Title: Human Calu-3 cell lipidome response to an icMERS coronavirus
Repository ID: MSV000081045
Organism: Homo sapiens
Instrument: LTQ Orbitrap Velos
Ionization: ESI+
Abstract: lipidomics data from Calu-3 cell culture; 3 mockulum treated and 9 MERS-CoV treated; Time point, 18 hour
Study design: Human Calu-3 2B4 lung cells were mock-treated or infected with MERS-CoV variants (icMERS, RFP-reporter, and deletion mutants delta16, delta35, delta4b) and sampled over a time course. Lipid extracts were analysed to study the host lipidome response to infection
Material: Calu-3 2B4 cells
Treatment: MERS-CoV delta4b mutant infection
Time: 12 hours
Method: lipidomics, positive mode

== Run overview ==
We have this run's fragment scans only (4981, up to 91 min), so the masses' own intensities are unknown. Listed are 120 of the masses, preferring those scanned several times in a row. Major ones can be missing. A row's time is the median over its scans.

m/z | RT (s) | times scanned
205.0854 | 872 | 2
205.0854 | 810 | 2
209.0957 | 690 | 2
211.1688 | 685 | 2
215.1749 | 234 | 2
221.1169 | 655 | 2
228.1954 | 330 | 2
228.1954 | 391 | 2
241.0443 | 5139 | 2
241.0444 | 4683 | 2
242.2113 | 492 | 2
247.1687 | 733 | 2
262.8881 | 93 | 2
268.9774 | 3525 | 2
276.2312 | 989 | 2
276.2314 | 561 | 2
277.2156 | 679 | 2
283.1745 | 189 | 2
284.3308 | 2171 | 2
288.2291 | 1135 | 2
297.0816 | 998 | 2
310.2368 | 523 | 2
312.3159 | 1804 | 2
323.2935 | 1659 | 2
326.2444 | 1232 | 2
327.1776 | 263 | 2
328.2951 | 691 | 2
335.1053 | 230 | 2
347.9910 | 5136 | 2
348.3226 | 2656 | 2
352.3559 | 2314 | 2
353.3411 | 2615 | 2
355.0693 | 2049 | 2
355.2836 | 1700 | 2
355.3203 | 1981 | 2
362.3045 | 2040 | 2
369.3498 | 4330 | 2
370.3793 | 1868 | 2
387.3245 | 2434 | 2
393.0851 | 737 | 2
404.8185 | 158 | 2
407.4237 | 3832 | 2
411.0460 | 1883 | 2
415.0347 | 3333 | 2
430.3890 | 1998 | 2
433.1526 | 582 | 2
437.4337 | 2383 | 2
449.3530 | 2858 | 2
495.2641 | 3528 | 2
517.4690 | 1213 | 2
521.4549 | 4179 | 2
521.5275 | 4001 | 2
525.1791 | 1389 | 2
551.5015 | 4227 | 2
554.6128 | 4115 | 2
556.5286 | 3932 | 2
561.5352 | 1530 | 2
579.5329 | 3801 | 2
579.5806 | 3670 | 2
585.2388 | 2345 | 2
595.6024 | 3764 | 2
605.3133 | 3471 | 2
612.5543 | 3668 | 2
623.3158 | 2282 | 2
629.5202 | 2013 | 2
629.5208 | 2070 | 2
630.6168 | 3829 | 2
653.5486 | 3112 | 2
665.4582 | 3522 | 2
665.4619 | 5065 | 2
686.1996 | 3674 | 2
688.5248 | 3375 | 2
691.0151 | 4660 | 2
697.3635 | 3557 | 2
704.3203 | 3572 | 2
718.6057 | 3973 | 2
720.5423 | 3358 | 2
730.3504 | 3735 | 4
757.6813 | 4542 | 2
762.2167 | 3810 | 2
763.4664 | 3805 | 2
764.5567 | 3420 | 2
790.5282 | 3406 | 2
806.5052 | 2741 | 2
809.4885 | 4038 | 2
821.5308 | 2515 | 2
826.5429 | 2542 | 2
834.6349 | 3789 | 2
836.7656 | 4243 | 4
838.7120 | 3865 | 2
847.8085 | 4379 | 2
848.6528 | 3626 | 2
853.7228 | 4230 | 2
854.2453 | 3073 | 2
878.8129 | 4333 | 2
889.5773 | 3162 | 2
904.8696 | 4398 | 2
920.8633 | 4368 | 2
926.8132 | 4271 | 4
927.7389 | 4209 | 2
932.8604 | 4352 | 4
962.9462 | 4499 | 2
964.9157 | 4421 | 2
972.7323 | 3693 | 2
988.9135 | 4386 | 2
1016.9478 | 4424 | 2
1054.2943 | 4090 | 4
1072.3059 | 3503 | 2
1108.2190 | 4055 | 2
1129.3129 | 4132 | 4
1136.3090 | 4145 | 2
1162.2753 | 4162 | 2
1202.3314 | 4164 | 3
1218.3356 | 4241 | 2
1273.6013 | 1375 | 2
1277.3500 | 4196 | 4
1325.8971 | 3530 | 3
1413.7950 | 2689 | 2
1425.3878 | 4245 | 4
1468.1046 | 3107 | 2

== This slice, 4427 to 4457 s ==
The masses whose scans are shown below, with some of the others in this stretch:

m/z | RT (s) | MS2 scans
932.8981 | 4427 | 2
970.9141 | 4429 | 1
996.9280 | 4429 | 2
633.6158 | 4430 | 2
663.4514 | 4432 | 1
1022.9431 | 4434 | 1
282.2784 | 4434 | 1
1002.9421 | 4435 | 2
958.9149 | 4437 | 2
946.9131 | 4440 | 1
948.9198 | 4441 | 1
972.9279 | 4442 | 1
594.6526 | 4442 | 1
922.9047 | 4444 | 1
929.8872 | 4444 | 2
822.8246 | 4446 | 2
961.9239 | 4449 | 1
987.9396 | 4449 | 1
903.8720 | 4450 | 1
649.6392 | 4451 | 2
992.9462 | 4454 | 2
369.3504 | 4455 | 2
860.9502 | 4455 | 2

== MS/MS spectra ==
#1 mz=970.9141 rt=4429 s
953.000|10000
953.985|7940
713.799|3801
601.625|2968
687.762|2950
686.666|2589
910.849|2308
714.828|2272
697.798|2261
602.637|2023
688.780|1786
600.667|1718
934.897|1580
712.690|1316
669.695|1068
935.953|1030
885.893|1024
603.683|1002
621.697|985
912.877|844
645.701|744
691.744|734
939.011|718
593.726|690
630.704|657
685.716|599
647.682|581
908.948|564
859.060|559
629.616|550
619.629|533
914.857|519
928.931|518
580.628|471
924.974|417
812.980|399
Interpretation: Tentative composition C63H120NO5+.

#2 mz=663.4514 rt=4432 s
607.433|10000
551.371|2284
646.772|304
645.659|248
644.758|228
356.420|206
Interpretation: Composition C42H64O4P+; not identified further. This scan alone may not settle the call.

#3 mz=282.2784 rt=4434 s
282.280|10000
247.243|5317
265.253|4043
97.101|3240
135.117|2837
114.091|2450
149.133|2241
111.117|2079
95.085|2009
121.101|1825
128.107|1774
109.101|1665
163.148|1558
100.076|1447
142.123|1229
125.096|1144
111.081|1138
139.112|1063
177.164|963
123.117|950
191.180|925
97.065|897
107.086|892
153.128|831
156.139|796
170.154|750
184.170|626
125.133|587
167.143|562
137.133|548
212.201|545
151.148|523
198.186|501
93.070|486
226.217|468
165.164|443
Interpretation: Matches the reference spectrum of FA 18:1 amide: C18H35NO, ion [M+H]+.
Assigned peaks:
- 93.070 C7H9+
- 95.085 C7H11+
- 97.065 C6H9O+
- 97.101 C7H13+
- 100.076 C5H10NO+
- 107.086 C8H11+
- 109.101 C8H13+
- 111.081 C7H11O+
- 111.117 C8H15+
- 114.091 C6H12NO+
- 121.101 C9H13+
- 123.117 C9H15+
- 125.096 C8H13O+
- 125.133 C9H17+
- 128.107 C7H14NO+
- 135.117 C10H15+
- 137.133 C10H17+
- 139.112 C9H15O+
- 142.123 C8H16NO+
- 149.133 C11H17+
- 151.148 C11H19+
- 153.128 C10H17O+
- 156.139 C9H18NO+
- 165.164 C12H21+
- 167.143 C11H19O+
- 170.154 C10H20NO+
- 184.170 C11H22NO+
- 198.186 C12H24NO+
- 212.201 C13H26NO+
- 226.217 C14H28NO+
- 247.243 C18H31+
- 265.253 C18H33O+
- 282.280 C18H36NO+ precursor

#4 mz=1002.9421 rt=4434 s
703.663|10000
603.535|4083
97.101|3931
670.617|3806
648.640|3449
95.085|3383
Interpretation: [M+NH4]+ of TG 61:2, C64H120O6 (rule-based lipid annotation). Only the total of carbons and double bonds is known.
Assigned peaks:
- 95.085 C7H11+
- 97.101 C7H13+
- 603.535 C39H71O4+
- 703.663 C46H87O4+

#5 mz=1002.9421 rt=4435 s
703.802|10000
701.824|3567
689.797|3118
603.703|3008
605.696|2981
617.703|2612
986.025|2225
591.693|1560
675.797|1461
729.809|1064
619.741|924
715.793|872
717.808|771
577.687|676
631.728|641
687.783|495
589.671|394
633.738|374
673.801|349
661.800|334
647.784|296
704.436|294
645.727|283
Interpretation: Tentative composition C64H124NO6+. This scan alone may not settle the call.

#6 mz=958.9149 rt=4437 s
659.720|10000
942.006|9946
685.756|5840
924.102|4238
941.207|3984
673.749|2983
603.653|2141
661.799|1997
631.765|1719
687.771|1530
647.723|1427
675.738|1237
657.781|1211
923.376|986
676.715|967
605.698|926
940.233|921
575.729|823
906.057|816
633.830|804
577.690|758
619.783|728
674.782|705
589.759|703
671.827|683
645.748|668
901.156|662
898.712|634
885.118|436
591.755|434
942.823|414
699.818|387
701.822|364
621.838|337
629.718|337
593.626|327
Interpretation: Tentative composition C62H120NO5+. This scan alone may not settle the call.

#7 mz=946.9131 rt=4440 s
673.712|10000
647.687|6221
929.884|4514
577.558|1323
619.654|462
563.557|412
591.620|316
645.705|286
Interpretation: Tentative composition C61H120NO5+. This scan alone may not settle the call. Confidence 0.90.
Assigned peaks:
- 577.558 C38H73O3+

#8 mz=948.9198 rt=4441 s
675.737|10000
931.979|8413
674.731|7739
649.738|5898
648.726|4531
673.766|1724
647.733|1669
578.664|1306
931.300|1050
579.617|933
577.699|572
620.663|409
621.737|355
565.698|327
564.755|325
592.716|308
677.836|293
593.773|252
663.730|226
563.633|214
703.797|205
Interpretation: Tentative composition C61H120NO5+. What was isolated is the M+2 isotope of that ion.

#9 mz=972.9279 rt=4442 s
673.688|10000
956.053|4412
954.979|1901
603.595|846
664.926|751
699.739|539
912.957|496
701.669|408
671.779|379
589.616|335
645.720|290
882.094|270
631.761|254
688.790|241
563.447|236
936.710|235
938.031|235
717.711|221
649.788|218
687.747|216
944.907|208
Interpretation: Tentative composition C63H122NO5+.
Assigned peaks:
- 673.688 C46H89O2+
- 699.739 C49H95O+

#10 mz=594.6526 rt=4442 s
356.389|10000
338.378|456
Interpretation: Composition C40H84NO+; not identified further. This scan alone may not settle the call. Confidence 0.94.
Assigned peaks:
- 338.378 C23H48N+
- 356.389 C23H50NO+

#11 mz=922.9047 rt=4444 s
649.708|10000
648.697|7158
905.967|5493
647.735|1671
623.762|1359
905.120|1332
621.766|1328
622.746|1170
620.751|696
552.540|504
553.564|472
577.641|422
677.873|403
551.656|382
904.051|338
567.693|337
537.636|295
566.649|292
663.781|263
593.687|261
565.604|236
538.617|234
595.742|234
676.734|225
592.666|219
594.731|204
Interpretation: Tentative composition C59H118NO5+. What was isolated is the M+2 isotope of that ion.

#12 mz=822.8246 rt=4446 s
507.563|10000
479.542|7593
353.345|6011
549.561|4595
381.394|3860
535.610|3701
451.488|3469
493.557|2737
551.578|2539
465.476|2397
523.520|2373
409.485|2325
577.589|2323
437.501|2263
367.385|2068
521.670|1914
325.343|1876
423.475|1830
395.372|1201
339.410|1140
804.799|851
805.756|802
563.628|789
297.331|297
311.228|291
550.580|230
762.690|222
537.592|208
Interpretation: Tentative composition C53H108NO4+.

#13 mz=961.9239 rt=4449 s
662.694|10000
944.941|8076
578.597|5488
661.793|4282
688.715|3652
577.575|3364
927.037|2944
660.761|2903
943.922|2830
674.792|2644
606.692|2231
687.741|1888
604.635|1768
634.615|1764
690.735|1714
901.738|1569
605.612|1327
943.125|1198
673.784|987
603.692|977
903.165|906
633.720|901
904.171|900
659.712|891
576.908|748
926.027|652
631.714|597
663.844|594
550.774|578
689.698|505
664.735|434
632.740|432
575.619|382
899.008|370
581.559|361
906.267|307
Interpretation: Tentative composition C61H121N2O5+. Another ion of the same compound would help confirm this.

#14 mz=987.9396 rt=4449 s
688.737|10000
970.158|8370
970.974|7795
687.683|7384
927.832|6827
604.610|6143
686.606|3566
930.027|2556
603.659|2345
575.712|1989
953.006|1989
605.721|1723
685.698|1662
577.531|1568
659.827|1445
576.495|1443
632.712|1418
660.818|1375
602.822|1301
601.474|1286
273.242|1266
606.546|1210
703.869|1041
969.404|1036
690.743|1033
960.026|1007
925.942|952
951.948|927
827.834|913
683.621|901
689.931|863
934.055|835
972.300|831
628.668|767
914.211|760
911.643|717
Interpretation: Tentative composition C63H123N2O5+. Another ion of the same compound would help confirm this.

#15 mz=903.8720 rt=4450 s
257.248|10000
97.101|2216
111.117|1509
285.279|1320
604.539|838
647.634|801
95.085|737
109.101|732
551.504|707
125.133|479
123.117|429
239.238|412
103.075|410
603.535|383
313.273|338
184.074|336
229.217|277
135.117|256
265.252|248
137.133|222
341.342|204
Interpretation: Tentative composition C59H115O5+.
Assigned peaks:
- 95.085 C7H11+
- 97.101 C7H13+
- 103.075 C5H11O2+
- 109.101 C8H13+
- 111.117 C8H15+
- 123.117 C9H15+
- 125.133 C9H17+
- 239.238 C16H31O+
- 257.248 C16H33O2+
- 285.279 C18H37O2+
- 551.504 C35H67O4+
- 647.634 C43H83O3+

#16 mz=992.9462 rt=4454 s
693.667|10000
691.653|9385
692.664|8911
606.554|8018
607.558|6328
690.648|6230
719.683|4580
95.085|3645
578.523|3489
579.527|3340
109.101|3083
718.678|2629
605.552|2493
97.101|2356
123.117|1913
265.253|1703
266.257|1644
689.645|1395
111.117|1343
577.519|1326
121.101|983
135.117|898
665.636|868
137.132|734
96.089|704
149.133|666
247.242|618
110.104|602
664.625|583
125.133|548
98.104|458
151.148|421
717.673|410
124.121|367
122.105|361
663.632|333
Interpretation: Tentative composition C63H124NO6+. What was isolated is the M+2 isotope of that ion.

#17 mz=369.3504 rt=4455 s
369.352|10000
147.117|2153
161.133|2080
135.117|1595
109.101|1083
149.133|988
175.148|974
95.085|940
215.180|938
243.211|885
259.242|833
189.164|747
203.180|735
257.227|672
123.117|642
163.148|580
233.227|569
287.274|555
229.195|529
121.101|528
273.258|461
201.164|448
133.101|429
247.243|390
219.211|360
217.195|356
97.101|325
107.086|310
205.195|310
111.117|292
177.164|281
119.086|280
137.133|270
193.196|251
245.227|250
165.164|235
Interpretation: Composition C27H45+; not identified further. Confidence 1.00. Class: Steroids and steroid derivatives.
Assigned peaks:
- 95.085 C7H11+
- 97.101 C7H13+
- 107.086 C8H11+
- 109.101 C8H13+
- 111.117 C8H15+
- 119.086 C9H11+
- 121.101 C9H13+
- 123.117 C9H15+
- 133.101 C10H13+
- 135.117 C10H15+
- 137.133 C10H17+
- 147.117 C11H15+
- 149.133 C11H17+
- 161.133 C12H17+
- 163.148 C12H19+
- 165.164 C12H21+
- 175.148 C13H19+
- 177.164 C13H21+
- 189.164 C14H21+
- 193.196 C14H25+
- 201.164 C15H21+
- 203.180 C15H23+
- 205.195 C15H25+
- 215.180 C16H23+
- 217.195 C16H25+
- 219.211 C16H27+
- 229.195 C17H25+
- 233.227 C17H29+
- 243.211 C18H27+
- 245.227 C18H29+
- 247.243 C18H31+
- 257.227 C19H29+
- 259.242 C19H31+
- 273.258 C20H33+
- 287.274 C21H35+
- 369.352 C27H45+ precursor

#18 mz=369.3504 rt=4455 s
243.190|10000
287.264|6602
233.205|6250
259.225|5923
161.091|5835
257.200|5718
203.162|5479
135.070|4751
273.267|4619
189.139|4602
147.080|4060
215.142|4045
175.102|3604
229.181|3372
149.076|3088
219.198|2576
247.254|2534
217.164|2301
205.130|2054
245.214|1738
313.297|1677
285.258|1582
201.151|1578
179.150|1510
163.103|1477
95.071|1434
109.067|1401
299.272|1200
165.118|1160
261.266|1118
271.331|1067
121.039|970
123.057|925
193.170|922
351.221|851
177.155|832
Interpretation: Composition C27H45+; not identified further. This scan alone may not settle the call. Some main peaks are unassigned, so the spectrum may be mixed.

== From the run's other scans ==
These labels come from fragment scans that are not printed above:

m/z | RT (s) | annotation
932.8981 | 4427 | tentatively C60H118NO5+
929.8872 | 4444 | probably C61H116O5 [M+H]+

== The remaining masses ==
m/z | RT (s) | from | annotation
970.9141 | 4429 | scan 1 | tentatively C63H120NO5+
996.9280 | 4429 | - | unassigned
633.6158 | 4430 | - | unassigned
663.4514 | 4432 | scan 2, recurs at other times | probably C42H64O4P+ (perhaps background, or a peak's tail)
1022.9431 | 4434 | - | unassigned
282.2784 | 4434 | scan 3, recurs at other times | putatively FA 18:1 amide, C18H35NO [M+H]+, usually a lab contaminant (perhaps background, or a peak's tail)
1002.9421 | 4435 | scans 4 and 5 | TG 61:2, C64H120O6 [M+NH4]+
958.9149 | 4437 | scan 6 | tentatively C62H120NO5+
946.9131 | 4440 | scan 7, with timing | probably [M+NH4]+ of the molecule that gives 929.8872 (C61H116O5)
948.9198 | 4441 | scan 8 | perhaps an isotope peak of C61H120NO5+
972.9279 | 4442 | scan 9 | tentatively C63H122NO5+
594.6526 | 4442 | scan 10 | probably C40H84NO+
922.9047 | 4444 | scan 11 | perhaps an isotope peak of C59H118NO5+
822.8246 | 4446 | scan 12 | tentatively C53H108NO4+
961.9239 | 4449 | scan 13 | tentatively C61H121N2O5+
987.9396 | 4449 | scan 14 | tentatively C63H123N2O5+
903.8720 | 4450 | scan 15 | tentatively C59H115O5+
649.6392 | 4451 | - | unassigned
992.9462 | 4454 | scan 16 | perhaps an isotope peak of C63H124NO6+
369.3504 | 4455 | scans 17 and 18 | C27H45+
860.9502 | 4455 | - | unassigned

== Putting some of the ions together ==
- At 4444 s, 2 masses probably come from one molecule, C61H116O5: 929.8872 [M+H]+ and 946.9131 [M+NH4]+.